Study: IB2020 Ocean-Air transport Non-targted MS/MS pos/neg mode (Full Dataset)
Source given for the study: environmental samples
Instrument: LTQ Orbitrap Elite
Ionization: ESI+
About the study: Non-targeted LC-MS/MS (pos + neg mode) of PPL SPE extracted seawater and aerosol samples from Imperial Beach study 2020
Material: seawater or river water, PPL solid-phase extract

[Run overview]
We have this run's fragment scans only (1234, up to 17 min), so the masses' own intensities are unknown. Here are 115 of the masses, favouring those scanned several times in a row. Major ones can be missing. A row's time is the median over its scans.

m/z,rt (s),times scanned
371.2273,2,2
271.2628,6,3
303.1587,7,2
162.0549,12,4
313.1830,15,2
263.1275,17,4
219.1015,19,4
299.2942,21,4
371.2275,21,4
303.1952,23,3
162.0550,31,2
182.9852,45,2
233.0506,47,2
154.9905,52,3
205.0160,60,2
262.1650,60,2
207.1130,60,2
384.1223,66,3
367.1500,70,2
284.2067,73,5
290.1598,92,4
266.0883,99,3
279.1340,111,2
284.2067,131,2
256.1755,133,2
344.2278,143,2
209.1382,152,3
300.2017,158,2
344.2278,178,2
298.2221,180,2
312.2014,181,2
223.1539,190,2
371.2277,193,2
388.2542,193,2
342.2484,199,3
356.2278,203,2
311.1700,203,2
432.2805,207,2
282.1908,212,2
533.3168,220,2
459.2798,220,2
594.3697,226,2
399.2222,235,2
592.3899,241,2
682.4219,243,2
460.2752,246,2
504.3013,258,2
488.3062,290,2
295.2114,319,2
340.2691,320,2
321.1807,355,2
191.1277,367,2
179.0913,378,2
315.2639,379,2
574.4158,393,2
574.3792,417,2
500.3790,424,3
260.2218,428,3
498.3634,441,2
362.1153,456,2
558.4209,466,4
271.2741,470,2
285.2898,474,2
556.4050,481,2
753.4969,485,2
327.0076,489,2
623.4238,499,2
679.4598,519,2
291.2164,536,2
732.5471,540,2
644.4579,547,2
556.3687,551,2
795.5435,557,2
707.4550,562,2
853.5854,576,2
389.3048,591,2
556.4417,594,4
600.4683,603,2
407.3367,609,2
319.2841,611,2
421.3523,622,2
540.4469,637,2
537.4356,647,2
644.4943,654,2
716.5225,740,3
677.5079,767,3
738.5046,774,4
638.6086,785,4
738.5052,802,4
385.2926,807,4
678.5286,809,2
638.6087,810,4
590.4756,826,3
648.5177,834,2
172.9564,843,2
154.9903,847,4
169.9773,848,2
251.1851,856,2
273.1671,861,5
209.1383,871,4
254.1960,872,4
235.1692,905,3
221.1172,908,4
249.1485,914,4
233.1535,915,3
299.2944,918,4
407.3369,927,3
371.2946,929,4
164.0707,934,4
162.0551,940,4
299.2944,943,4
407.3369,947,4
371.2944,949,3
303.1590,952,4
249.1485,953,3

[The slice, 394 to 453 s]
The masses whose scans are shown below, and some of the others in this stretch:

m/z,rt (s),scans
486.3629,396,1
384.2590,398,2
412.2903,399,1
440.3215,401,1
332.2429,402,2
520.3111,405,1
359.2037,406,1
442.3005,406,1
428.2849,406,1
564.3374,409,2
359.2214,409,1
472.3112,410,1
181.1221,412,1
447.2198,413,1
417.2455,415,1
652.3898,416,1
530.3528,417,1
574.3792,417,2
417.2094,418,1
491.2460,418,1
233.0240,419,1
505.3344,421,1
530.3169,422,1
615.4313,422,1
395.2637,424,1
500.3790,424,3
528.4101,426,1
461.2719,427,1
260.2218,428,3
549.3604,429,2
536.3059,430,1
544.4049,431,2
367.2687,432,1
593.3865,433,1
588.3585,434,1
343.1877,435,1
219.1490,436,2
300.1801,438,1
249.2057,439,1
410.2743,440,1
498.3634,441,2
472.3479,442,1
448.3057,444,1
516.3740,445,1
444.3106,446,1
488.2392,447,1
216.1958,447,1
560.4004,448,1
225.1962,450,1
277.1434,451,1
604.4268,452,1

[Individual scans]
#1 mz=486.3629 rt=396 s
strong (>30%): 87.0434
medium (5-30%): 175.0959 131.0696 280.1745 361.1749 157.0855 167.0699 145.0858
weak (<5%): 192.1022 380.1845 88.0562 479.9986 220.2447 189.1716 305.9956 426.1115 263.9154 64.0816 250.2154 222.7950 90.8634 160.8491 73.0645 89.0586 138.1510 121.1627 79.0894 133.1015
Likely formula C23H48O9 ([M+NH4]+, ion C23H52NO9+). This scan alone may not settle the call.
Peak formulas, by exact mass: 87.0434: C4H7O2+; 131.0696: C6H11O3+; 145.0858: C7H13O3+; 157.0855: C8H13O3+; 167.0699: C9H11O3+; 175.0959: C8H15O4+

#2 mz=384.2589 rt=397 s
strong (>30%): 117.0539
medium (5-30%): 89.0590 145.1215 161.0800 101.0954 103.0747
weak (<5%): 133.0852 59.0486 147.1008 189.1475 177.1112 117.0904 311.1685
Likely CCCCOCCOCCOCCOCCOCCOCC(=O)OC (C17H34O8, [M+NH4]+).
Candidates for C17H34O8 [M+NH4]+, with the chance of each: CCCCOCCOCCOCCOCCOCCOCC(=O)OC 0.74; other 0.26
Peak formulas, by exact mass: 59.0486: C3H7O+; 89.0590: C4H9O2+; 101.0954: C6H13O+ (piece *CCOCCCC); 103.0747: C5H11O2+; 117.0539: C5H9O3+ (piece *CCOCC(=O)OC); 145.1215: C8H17O2+ (piece *CCOCCOCCCC); 161.0800: C7H13O4+ (piece *CCOCCOCC(=O)OC)

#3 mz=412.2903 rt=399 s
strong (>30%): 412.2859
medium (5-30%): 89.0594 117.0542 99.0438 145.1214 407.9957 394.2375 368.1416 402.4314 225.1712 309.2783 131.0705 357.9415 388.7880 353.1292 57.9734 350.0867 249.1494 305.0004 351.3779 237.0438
Composition C19H42NO8+; not identified further. This scan alone may not settle the call.

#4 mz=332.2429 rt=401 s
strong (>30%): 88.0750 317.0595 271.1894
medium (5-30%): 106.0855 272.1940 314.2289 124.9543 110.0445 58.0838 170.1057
Likely formula C17H33NO5 ([M+H]+, ion C17H34NO5+). This scan alone may not settle the call.
Candidates for C17H33NO5 [M+H]+, with the chance of each: O=C(O)CCCCCCCCCCCC(=O)OCCNCCO (in silico) 0.15; other 0.85
Peak formulas, by exact mass: 88.0750: C4H10NO+; 106.0855: C4H12NO2+; 110.0445: C2H8NO4+; 271.1894: C15H27O4+ (C2H7NO lost)

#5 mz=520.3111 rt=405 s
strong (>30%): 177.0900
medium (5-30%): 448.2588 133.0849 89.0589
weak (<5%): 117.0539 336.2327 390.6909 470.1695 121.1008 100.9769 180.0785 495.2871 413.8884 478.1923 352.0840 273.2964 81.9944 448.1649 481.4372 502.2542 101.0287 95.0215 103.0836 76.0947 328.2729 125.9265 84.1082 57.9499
Small ions: 89.0589 C4H9O2+. Formula candidates: C25H46NO10+ 0.28.

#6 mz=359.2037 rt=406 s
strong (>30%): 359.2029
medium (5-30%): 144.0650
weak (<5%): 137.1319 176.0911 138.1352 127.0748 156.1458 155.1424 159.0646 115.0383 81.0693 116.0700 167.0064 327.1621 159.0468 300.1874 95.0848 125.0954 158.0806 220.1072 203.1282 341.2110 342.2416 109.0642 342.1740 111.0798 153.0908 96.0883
Small ions: 159.0646 C7H11O4+, 158.0806 C7H12NO3+, 155.1424 C10H19O+, 144.0650 C6H10NO3+, 137.1319 C10H17+, 127.0748 C7H11O2+, 125.0954 C8H13O+, 116.0700 C5H10NO2+, 115.0383 C5H7O3+, 111.0798 C7H11O+, 109.0642 C7H9O+, 95.0848 C7H11+, 81.0693 C6H9+.

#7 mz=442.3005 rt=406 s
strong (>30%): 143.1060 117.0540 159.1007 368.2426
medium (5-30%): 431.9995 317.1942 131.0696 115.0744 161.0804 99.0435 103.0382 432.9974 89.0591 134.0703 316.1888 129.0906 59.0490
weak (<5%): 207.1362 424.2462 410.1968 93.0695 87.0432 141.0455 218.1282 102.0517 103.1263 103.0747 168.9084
Best ion formula, uncertain: C20H44NO9+.
Peak formulas, by exact mass: 59.0490: C3H7O+; 87.0432: C4H7O2+; 89.0591: C4H9O2+; 93.0695: C7H9+; 99.0435: C5H7O2+; 103.0382: C4H7O3+; 103.0747: C5H11O2+; 115.0744: C6H11O2+; 117.0540: C5H9O3+; 129.0906: C7H13O2+; 131.0696: C6H11O3+; 143.1060: C8H15O2+; 159.1007: C8H15O3+; 161.0804: C7H13O4+; 207.1362: C13H19O2+

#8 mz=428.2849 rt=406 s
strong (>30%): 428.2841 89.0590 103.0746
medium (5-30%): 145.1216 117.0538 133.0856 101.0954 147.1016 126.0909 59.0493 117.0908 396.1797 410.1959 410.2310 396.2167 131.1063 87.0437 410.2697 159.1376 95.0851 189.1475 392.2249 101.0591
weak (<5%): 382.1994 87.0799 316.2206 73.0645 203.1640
Composition C19H42NO9+; not identified further. Likely class: Carboxylic acids and derivatives. This scan alone may not settle the call.
Peak formulas, by exact mass: 59.0493: C3H7O+; 73.0645: C4H9O+; 87.0437: C4H7O2+; 87.0799: C5H11O+; 89.0590: C4H9O2+; 95.0851: C7H11+; 101.0591: C5H9O2+; 101.0954: C6H13O+; 103.0746: C5H11O2+; 117.0538: C5H9O3+; 117.0908: C6H13O2+; 131.1063: C7H15O2+; 145.1216: C8H17O2+; 147.1016: C7H15O3+; 159.1376: C9H19O2+; 189.1475: C10H21O3+; 203.1640: C11H23O3+; 428.2841: C19H42NO9+ precursor

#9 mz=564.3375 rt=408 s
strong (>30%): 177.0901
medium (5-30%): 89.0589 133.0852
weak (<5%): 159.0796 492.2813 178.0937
Small ions: 89.0589 C4H9O2+.

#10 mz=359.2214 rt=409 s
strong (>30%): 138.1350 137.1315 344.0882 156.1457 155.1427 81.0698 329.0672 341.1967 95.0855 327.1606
Best ion formula, uncertain: C22H31O4+.

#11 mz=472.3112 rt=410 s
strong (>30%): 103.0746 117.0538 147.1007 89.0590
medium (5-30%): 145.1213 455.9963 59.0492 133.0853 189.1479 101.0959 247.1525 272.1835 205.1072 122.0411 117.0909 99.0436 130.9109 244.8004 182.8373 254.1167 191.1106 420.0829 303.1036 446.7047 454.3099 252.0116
Likely formula C21H42O10 ([M+NH4]+, ion C21H46NO10+). Likely class: Carboxylic acids and derivatives.
Candidates for C21H42O10 [M+NH4]+, with the chance of each: CCCCOCCOCCOCCOCCOCCOCCOCCOCC(=O)OC 0.35; CCCCOCCOCCOCCOCCOCCOCCOCCOCCC(=O)O 0.03; other 0.62
Peak formulas, by exact mass: 59.0492: C3H7O+; 89.0590: C4H9O2+; 99.0436: C5H7O2+; 101.0959: C6H13O+; 103.0746: C5H11O2+; 117.0538: C5H9O3+; 117.0909: C6H13O2+; 145.1213: C8H17O2+; 147.1007: C7H15O3+; 189.1479: C10H21O3+; 247.1525: C12H23O5+

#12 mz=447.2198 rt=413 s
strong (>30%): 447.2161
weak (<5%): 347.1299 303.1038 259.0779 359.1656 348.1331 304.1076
Best ion formula, uncertain: C19H36NaO10+. This ion alone may not settle the call.
Peak formulas, by exact mass: 259.0779: C9H16NaO7+ (C10H20O3 lost); 303.1038: C11H20NaO8+ (C8H16O2 lost); 347.1299: C13H24NaO9+ (C6H12O lost); 359.1656: C15H28NaO8+ (C4H8O2 lost); 447.2161: C19H36NaO10+ precursor

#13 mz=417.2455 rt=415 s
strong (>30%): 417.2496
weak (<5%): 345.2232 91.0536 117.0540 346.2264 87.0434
Formula candidates: C25H37O3S+ 0.87. If C25H37O3S+: fragments: 345.2232 C22H33OS+, 117.0540 C5H9O3+, 91.0536 C7H7+, 87.0434 C4H7O2+.

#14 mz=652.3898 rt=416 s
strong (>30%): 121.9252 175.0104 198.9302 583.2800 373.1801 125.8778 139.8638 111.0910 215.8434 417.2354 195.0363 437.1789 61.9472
Best ion formula, uncertain: C29H59NNaO13+. This ion alone may not settle the call.

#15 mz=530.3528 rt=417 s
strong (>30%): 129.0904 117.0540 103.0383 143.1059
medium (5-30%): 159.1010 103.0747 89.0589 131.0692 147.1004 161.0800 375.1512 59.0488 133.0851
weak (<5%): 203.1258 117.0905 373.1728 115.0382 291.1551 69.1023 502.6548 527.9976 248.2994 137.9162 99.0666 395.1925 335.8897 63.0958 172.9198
Likely formula C24H48O11 ([M+NH4]+, ion C24H52NO11+).
Peak formulas, by exact mass: 59.0488: C3H7O+; 89.0589: C4H9O2+; 103.0383: C4H7O3+; 103.0747: C5H11O2+; 117.0540: C5H9O3+; 129.0904: C7H13O2+; 131.0692: C6H11O3+; 143.1059: C8H15O2+; 147.1004: C7H15O3+; 159.1010: C8H15O3+; 161.0800: C7H13O4+; 203.1258: C10H19O4+

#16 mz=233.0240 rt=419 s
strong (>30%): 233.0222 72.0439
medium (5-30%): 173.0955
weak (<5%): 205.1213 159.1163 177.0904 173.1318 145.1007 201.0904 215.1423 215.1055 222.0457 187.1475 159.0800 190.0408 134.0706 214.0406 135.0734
Likely Diuron, CN(C)C(=O)Nc1ccc(Cl)c(Cl)c1 (C9H10Cl2N2O, [M+H]+). Likely class: Benzene and substituted derivatives.
Candidates for C9H10Cl2N2O [M+H]+, with the chance of each: Diuron, CN(C)C(=O)Nc1ccc(Cl)c(Cl)c1 0.87; other 0.13
Peak formulas, by exact mass: 72.0439: C3H6NO+ (C6H5Cl2N lost); 233.0222: C9H11Cl2N2O+ precursor

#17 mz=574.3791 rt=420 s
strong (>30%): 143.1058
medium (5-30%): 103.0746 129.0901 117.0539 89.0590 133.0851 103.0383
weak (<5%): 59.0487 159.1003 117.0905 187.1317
Likely CCCCCC(=O)OCCOCCOCCOCCOCCOCCOCCOCCOCCOCCO (C26H52O12, [M+NH4]+). Likely class: Fatty Acyls.
Candidates for C26H52O12 [M+NH4]+, with the chance of each: CCCCCC(=O)OCCOCCOCCOCCOCCOCCOCCOCCOCCOCCO 0.70; other 0.30
Peak formulas, by exact mass: 89.0590: C4H9O2+ (piece *CCOCCO); 103.0383: C4H7O3+; 103.0746: C5H11O2+; 117.0539: C5H9O3+; 129.0901: C7H13O2+ (piece *COC(=O)CCCCC); 143.1058: C8H15O2+ (piece *CCOC(=O)CCCCC)

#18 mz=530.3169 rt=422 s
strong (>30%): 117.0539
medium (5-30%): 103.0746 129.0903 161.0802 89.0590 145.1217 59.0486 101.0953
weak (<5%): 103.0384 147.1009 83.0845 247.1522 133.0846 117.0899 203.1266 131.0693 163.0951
Likely formula C23H44O12 ([M+NH4]+, ion C23H48NO12+).
Peak formulas, by exact mass: 59.0486: C3H7O+; 89.0590: C4H9O2+; 101.0953: C6H13O+; 103.0746: C5H11O2+; 117.0539: C5H9O3+; 129.0903: C7H13O2+; 145.1217: C8H17O2+; 161.0802: C7H13O4+

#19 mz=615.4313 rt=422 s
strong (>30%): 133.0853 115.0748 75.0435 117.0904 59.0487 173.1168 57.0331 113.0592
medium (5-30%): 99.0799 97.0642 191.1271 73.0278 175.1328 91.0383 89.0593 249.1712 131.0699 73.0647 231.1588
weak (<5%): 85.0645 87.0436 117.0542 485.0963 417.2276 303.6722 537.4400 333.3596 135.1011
Likely formula C30H62O12 ([M+H]+, ion C30H63O12+).
Candidates for C30H62O12 [M+H]+, with the chance of each: CC(O)COC(C)COC(C)COCC(COCC(C)OCC(C)OCC(C)O)OCC(C)OCC(C)OCC(C)O 0.07; CC(CO)OCC(C)OCC(C)OCC(C)OCC(C)OCC(C)OCC(C)OCC(C)OCC(C)OCC(O)CO (in silico) 0.05; COCCOCC(O)COC(C)COC(C)COC(C)COC(C)COC(C)COC(C)COC(C)COC(C)CO 0.04; CC(O)COC(C)COC(C)COC(COCC(C)OCC(C)OC(C)CO)COCC(C)OCC(C)OC(C)CO 0.03; other 0.81
Peak formulas, by exact mass: 57.0331: C3H5O+; 59.0487: C3H7O+; 73.0278: C3H5O2+; 73.0647: C4H9O+; 75.0435: C3H7O2+; 85.0645: C5H9O+; 87.0436: C4H7O2+; 89.0593: C4H9O2+; 91.0383: C3H7O3+; 97.0642: C6H9O+; 99.0799: C6H11O+; 113.0592: C6H9O2+; 115.0748: C6H11O2+; 117.0542: C5H9O3+; 117.0904: C6H13O2+; 131.0699: C6H11O3+; 173.1168: C9H17O3+; 175.1328: C9H19O3+; 191.1271: C9H19O4+; 231.1588: C12H23O4+

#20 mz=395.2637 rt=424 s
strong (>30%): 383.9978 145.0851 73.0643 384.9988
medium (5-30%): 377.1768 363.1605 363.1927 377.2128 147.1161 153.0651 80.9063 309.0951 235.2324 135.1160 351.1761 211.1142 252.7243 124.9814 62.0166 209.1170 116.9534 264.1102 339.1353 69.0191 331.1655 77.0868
Best ion formula, uncertain: C19H39O8+. This scan alone may not settle the call.

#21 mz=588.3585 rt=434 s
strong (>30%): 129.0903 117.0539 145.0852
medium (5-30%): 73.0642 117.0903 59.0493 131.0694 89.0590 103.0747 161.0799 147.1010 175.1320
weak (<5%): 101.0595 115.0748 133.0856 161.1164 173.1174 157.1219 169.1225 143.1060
Best ion formula, uncertain: C26H54NO13+.
Peak formulas, by exact mass: 59.0493: C3H7O+; 73.0642: C4H9O+; 89.0590: C4H9O2+; 101.0595: C5H9O2+; 103.0747: C5H11O2+; 117.0539: C5H9O3+; 117.0903: C6H13O2+; 129.0903: C7H13O2+; 131.0694: C6H11O3+; 145.0852: C7H13O3+; 147.1010: C7H15O3+; 161.0799: C7H13O4+; 175.1320: C9H19O3+

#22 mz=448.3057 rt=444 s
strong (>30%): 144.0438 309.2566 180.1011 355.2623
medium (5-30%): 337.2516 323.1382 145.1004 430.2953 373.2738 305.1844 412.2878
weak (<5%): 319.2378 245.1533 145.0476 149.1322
Best ion formula, uncertain: C26H42NO5+. Likely class: Steroids and steroid derivatives.
Peak formulas, by exact mass: 144.0438: C9H6NO+; 145.1004: C11H13+; 180.1011: C10H14NO2+; 309.2566: C23H33+ (C3H9NO5 lost); 337.2516: C24H33O+; 355.2623: C24H35O2+ (C2H7NO3 lost)

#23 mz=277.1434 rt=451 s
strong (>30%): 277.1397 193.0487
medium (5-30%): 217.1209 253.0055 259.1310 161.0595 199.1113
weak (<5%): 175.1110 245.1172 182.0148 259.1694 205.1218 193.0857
Composition C16H21O4+; not identified further.
Peak formulas, by exact mass: 161.0595: C10H9O2+ (C6H12O2 lost); 175.1110: C12H15O+ (C4H6O3 lost); 193.0487: C10H9O4+ (C6H12 lost); 199.1113: C14H15O+ (C2H6O3 lost); 217.1209: C14H17O2+ (C2H4O2 lost); 259.1310: C16H19O3+ (H2O lost); 277.1397: C16H21O4+ precursor

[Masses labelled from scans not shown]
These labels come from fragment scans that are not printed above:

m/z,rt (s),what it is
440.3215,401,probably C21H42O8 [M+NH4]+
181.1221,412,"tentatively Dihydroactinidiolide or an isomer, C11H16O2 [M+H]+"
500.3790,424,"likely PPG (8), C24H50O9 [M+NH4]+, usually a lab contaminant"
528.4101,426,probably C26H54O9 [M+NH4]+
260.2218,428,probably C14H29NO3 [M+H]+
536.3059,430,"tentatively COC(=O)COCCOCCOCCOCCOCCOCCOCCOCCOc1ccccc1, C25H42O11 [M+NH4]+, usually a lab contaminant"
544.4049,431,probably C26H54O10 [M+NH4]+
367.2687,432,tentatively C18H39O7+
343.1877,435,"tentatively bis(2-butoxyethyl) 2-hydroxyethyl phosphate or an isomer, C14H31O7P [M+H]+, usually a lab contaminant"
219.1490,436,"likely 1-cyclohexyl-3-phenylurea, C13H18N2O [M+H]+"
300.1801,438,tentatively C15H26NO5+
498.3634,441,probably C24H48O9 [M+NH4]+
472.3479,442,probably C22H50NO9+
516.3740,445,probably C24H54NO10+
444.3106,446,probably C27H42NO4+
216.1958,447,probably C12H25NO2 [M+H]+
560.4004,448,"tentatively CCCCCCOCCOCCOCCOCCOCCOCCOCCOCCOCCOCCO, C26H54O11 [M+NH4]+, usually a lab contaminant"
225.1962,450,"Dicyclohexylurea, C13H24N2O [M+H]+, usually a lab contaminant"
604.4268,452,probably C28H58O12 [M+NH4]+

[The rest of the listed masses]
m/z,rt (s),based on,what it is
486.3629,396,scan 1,probably C23H48O9 [M+NH4]+
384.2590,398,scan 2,"likely CCCCOCCOCCOCCOCCOCCOCC(=O)OC, C17H34O8 [M+NH4]+, usually a lab contaminant"
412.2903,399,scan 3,probably C19H42NO8+
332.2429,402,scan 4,probably C17H33NO5 [M+H]+
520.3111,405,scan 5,unknown
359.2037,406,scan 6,unknown
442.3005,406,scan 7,tentatively C20H44NO9+
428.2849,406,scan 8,"probably C19H42NO9+, in a PEG-type series, so probably a contaminant"
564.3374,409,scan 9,unknown
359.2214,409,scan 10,tentatively C22H31O4+
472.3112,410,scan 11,"probably C21H42O10 [M+NH4]+, in a PEG-type series, so probably a contaminant"
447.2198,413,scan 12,tentatively C19H36NaO10+
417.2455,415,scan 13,unknown
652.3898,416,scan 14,tentatively C29H59NNaO13+
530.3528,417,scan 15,probably C24H48O11 [M+NH4]+
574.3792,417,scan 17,"likely CCCCCC(=O)OCCOCCOCCOCCOCCOCCOCCOCCOCCOCCO, C26H52O12 [M+NH4]+, usually a lab contaminant"
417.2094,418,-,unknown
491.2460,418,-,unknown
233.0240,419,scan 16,"likely Diuron, C9H10Cl2N2O [M+H]+"
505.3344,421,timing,"probably [M+Na]+ of the molecule that gives 500.3790 (likely PPG (8)), usually a lab contaminant"
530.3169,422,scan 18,probably C23H44O12 [M+NH4]+
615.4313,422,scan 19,probably C30H62O12 [M+H]+
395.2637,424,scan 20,tentatively C19H39O8+
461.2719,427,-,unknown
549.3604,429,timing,probably [M+Na]+ of the molecule that gives 544.4049 (C26H54O10)
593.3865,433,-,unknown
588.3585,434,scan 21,tentatively C26H54NO13+
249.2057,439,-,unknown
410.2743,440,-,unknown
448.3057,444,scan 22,tentatively C26H42NO5+
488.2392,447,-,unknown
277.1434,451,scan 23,C16H21O4+

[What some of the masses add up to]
- At 424 s, 2 masses probably come from one molecule, likely PPG (8) (C24H50O9), usually a lab contaminant: 500.3790 [M+NH4]+ and 505.3344 [M+Na]+.
- At 431 s, 2 masses probably come from one molecule, C26H54O10: 544.4049 [M+NH4]+ and 549.3604 [M+Na]+.